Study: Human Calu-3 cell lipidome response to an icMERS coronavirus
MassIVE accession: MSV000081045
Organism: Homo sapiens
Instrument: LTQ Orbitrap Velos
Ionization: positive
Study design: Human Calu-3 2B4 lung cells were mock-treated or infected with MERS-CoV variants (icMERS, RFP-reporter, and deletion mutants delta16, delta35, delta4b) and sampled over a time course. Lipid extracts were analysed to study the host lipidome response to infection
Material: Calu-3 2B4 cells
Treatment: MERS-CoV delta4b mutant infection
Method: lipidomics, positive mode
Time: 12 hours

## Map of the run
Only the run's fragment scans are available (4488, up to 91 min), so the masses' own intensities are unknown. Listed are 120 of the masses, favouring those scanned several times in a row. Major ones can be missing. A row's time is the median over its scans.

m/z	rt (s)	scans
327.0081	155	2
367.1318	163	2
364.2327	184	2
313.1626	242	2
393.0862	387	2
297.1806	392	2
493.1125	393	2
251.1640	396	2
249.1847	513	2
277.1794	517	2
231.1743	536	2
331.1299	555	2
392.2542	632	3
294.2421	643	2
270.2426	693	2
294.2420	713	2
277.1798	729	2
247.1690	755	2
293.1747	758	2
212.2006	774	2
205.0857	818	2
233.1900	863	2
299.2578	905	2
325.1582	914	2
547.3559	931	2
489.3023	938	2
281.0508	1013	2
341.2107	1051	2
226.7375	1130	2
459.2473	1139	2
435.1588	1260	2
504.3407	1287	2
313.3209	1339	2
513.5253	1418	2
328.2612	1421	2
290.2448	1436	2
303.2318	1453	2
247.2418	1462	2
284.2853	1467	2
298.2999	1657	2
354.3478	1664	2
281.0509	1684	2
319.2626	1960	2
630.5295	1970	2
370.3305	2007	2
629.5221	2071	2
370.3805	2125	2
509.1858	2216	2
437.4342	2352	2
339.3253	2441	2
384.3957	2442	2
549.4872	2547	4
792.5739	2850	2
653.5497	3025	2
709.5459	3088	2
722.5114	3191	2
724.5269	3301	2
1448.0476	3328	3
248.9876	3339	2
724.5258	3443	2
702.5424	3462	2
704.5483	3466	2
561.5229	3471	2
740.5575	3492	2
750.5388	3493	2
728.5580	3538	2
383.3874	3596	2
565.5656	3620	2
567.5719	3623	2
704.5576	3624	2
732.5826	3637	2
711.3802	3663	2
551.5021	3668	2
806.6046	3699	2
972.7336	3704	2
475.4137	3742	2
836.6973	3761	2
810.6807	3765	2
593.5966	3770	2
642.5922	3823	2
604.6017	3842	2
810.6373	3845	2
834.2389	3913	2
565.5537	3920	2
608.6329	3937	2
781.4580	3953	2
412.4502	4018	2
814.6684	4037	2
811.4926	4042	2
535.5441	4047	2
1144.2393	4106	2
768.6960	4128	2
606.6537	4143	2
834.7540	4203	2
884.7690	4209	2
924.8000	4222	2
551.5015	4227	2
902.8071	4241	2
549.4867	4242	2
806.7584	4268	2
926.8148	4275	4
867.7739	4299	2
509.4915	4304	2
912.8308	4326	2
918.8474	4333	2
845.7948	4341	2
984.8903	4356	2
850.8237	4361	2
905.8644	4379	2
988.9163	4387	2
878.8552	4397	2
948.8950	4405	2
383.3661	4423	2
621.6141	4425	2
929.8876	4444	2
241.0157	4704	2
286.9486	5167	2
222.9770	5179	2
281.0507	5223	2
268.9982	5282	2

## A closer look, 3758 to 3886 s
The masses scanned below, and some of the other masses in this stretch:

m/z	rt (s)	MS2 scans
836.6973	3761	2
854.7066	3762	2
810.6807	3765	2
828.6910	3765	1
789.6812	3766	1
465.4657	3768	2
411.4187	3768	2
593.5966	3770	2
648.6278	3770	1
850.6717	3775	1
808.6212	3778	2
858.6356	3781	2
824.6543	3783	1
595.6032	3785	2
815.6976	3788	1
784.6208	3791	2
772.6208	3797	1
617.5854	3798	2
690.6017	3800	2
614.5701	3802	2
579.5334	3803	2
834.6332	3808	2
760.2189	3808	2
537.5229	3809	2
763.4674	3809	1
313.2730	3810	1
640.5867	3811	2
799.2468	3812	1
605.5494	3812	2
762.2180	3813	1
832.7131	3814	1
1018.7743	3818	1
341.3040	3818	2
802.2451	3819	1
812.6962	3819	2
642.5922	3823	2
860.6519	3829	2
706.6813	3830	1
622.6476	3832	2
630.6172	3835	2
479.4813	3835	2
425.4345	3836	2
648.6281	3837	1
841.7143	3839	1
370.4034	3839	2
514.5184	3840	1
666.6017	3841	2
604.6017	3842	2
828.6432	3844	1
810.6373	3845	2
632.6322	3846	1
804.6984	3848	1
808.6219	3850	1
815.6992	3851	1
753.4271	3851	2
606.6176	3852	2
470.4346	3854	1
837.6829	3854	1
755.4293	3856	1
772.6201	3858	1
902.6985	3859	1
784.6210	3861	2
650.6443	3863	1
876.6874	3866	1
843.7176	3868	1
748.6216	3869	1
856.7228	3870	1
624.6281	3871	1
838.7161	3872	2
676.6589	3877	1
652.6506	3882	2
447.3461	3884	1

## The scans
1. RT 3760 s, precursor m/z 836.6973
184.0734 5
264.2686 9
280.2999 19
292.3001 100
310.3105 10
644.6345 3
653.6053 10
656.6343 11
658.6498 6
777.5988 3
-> Losses from the precursor: C6H12O6 to 656.6343. A weak lead: HexCer 44:3;O2, C50H93NO8, [M+H]+.

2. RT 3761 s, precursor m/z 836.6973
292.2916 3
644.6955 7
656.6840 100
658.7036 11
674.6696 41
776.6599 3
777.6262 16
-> Losses from the precursor: C3H9N to 777.6262. The ion is C50H94NO8+. Likely class: Sphingolipids. This scan alone may not settle the call.

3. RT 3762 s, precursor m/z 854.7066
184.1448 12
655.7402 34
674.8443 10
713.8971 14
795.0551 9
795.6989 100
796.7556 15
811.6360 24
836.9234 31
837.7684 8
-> Best ion formula, uncertain: C50H96NO9+. This ion alone may not settle the call.

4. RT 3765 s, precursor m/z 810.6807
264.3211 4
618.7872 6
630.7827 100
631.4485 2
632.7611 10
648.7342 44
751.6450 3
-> The ion is C48H92NO8+. This scan alone may not settle the call. Some main peaks are unassigned, so the spectrum may be mixed.

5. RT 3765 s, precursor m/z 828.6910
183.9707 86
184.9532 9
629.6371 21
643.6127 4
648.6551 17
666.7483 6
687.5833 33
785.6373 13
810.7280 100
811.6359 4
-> Best ion formula, uncertain: C48H94NO9+. This scan alone may not settle the call.

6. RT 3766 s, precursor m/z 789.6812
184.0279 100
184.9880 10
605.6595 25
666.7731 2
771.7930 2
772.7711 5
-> A weak lead: SM 40:0;O2, C45H93N2O6P, [M+H]+. This ion alone may not settle the call.

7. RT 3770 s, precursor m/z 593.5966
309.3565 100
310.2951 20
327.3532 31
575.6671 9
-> Best ion formula, uncertain: C38H77N2O2+. This scan alone may not settle the call. Some main peaks are unassigned, so the spectrum may be mixed.

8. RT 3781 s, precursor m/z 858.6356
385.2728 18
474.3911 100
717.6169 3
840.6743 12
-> The ion is C51H89NO7P+. This scan alone may not settle the call.

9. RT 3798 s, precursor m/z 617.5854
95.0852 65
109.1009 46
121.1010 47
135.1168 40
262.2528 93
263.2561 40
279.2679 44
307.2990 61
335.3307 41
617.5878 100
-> Best ion formula, uncertain: C41H77O3+. This scan alone may not settle the call.

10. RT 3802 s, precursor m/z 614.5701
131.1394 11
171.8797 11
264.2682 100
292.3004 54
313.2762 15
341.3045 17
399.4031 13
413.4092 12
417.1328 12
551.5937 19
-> The ion is C37H76NO5+. Likely class: Glycerolipids. This scan alone may not settle the call.

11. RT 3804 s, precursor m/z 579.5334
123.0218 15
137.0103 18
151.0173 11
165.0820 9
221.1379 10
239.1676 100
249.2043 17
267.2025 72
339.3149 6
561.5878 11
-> The ion is C37H71O4+. This scan alone may not settle the call.

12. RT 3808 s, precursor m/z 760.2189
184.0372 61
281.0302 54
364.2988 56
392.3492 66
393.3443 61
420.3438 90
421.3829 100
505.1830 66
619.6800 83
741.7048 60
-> Likely siloxane background ion. This scan alone may not settle the call.

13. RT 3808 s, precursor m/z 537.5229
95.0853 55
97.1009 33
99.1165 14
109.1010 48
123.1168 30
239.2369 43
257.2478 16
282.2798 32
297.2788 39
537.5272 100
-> Best ion formula, uncertain: C35H69O3+. This ion alone may not settle the call.

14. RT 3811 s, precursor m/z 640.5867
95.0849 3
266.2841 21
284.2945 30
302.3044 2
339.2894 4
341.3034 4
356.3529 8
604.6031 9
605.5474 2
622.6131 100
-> The ion is C39H78NO5+. Some main peaks are unassigned, so the spectrum may be mixed.

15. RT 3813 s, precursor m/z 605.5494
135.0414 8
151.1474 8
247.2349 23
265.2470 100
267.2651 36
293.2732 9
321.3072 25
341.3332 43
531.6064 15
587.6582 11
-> Best ion formula, uncertain: C39H73O4+. This scan alone may not settle the call.

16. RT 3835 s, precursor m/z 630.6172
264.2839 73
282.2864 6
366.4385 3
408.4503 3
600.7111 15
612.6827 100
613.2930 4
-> The ion is C42H80NO2+. This scan alone may not settle the call. Some main peaks are unassigned, so the spectrum may be mixed.

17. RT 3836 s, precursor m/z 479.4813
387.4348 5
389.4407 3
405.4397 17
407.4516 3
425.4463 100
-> Best ion formula, uncertain: C32H63O2+. This scan alone may not settle the call.

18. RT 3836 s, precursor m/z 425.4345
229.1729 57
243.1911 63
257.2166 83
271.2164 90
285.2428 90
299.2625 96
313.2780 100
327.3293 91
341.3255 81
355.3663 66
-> Best ion formula, uncertain: C28H57O2+. This scan alone may not settle the call. Some main peaks are unassigned, so the spectrum may be mixed.

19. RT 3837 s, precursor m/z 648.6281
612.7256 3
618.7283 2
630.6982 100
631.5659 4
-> Best ion formula, uncertain: C42H82NO3+. This scan alone may not settle the call. Some main peaks are unassigned, so the spectrum may be mixed.

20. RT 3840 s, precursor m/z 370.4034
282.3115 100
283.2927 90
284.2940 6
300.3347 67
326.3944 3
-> The ion is C24H52NO+. This scan alone may not settle the call. Some main peaks are unassigned, so the spectrum may be mixed.

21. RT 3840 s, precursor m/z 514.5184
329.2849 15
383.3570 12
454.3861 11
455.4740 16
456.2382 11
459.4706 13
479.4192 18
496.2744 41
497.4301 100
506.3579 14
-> Best ion formula, uncertain: C32H68NO3+. This scan alone may not settle the call.

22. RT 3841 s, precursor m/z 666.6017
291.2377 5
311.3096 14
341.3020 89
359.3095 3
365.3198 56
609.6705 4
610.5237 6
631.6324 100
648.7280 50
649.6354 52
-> Best ion formula, uncertain: C41H80NO5+. Some main peaks are unassigned, so the spectrum may be mixed.

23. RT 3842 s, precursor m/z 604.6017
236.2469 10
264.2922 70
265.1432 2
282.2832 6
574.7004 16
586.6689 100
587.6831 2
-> The ion is C40H78NO2+. This scan alone may not settle the call. Some main peaks are unassigned, so the spectrum may be mixed.

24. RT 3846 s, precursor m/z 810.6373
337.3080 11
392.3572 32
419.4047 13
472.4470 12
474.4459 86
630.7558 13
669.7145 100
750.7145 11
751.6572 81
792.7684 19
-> Best ion formula, uncertain: C47H89NO7P+. This ion alone may not settle the call. Some main peaks are unassigned, so the spectrum may be mixed.

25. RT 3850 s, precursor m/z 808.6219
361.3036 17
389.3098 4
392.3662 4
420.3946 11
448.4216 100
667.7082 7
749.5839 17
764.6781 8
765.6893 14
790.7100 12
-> Best ion formula, uncertain: C47H87NO7P+. This scan alone may not settle the call.

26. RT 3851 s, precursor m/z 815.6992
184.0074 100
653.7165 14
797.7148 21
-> The ion is C47H96N2O6P+. This scan alone may not settle the call.

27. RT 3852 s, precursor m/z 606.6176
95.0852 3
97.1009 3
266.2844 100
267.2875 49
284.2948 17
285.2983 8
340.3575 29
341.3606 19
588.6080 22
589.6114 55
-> Losses from the precursor: H2O to 588.6080. C40H80NO2+; most likely C40H79NO2 as [M+H]+. No structure assigned.

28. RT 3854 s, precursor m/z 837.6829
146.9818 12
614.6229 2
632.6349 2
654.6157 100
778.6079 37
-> Losses from the precursor: C3H9N to 778.6079. Likely the lipid SM 42:1;O2 (C47H95N2O6P, [M+Na]+).

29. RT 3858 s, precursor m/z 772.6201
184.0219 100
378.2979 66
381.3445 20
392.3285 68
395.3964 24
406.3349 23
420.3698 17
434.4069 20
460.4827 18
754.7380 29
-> Best ion formula, uncertain: C44H87NO7P+. This scan alone may not settle the call.

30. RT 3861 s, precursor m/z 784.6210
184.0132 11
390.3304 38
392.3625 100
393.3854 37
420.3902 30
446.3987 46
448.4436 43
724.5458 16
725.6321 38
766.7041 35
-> Best ion formula, uncertain: C45H87NO7P+.

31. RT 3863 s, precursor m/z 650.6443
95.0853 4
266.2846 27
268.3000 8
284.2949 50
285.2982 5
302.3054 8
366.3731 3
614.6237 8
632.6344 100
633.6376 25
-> Losses from the precursor: H2O to 632.6344. A weak lead: Cer 42:1;O2, C42H83NO3, [M+H]+.

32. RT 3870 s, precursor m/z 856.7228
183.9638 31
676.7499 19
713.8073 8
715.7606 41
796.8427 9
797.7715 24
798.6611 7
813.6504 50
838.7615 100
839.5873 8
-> Best ion formula, uncertain: C50H98NO9+. This scan alone may not settle the call. Some main peaks are unassigned, so the spectrum may be mixed.

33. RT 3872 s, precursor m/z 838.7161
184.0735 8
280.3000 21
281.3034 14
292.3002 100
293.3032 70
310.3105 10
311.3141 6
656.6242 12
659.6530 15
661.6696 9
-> A weak lead: HexCer 44:2;O2, C50H95NO8, [M+H]+.

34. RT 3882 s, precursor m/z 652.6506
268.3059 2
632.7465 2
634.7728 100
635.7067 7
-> Best ion formula, uncertain: C42H84NO3+. What was isolated is the M+2 isotope of that ion.

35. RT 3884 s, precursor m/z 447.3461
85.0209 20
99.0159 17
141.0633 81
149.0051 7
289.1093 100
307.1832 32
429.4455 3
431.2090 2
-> Best ion formula, uncertain: C28H47O4+. This scan alone may not settle the call. Some main peaks are unassigned, so the spectrum may be mixed.

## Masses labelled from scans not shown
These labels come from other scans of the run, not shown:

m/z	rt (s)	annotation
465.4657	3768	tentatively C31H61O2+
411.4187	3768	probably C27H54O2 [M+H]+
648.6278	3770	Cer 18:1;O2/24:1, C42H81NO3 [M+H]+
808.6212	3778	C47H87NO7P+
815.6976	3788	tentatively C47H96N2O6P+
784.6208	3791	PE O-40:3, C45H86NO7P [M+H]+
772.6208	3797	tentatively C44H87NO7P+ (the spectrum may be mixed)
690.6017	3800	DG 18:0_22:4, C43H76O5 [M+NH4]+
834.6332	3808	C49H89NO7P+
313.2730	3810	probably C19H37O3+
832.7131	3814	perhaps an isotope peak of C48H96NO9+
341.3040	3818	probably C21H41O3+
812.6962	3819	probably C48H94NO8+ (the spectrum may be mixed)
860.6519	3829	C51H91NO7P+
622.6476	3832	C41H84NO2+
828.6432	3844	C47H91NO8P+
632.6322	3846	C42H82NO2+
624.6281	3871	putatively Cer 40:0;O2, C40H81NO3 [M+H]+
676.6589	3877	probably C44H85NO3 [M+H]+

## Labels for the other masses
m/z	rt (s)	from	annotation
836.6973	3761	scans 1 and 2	tentatively HexCer 44:3;O2, C50H93NO8 [M+H]+
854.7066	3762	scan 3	tentatively C50H96NO9+
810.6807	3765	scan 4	probably C48H92NO8+ (the spectrum may be mixed)
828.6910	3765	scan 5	tentatively C48H94NO9+
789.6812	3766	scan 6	tentatively SM 40:0;O2, C45H93N2O6P [M+H]+
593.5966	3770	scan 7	tentatively C38H77N2O2+ (the spectrum may be mixed)
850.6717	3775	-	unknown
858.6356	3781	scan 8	probably C51H89NO7P+
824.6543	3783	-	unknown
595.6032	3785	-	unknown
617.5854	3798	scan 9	tentatively C41H77O3+
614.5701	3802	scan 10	probably C37H76NO5+
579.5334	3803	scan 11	probably C37H71O4+
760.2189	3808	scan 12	probably a siloxane background ion
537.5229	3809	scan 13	tentatively C35H69O3+
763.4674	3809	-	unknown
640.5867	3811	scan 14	probably C39H78NO5+ (the spectrum may be mixed)
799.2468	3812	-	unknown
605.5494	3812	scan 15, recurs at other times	tentatively C39H73O4+ (perhaps background, or a peak's tail)
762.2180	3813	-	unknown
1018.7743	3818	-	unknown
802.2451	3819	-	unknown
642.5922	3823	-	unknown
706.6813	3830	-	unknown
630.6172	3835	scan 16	probably C42H80NO2+ (the spectrum may be mixed)
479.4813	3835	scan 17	tentatively C32H63O2+
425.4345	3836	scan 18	tentatively C28H57O2+ (the spectrum may be mixed)
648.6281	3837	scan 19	tentatively C42H82NO3+ (the spectrum may be mixed)
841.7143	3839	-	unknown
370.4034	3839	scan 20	probably C24H52NO+ (the spectrum may be mixed)
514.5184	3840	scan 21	tentatively C32H68NO3+
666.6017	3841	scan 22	tentatively C41H80NO5+ (the spectrum may be mixed)
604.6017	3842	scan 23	probably C40H78NO2+ (the spectrum may be mixed)
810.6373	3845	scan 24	tentatively C47H89NO7P+ (the spectrum may be mixed)
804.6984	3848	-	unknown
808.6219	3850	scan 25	tentatively C47H87NO7P+
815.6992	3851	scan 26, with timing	probably [M+H]+ of the molecule that gives 837.6829 (likely SM 42:1;O2)
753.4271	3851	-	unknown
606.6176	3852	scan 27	probably C40H79NO2 [M+H]+
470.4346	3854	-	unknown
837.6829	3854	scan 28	likely SM 42:1;O2, C47H95N2O6P [M+Na]+
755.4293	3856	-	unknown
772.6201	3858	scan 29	tentatively C44H87NO7P+
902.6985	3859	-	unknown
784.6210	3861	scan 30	tentatively C45H87NO7P+
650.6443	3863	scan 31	tentatively Cer 42:1;O2, C42H83NO3 [M+H]+
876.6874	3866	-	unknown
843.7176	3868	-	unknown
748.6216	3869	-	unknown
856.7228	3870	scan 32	tentatively C50H98NO9+ (the spectrum may be mixed)
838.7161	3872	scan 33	tentatively HexCer 44:2;O2, C50H95NO8 [M+H]+
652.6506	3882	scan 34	perhaps an isotope peak of C42H84NO3+
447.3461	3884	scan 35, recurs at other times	tentatively C28H47O4+ (the spectrum may be mixed) (perhaps background, or a peak's tail)

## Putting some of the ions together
- At 3854 s, 2 masses probably come from one molecule, likely SM 42:1;O2 (C47H95N2O6P): 837.6829 [M+Na]+ and 815.6992 [M+H]+.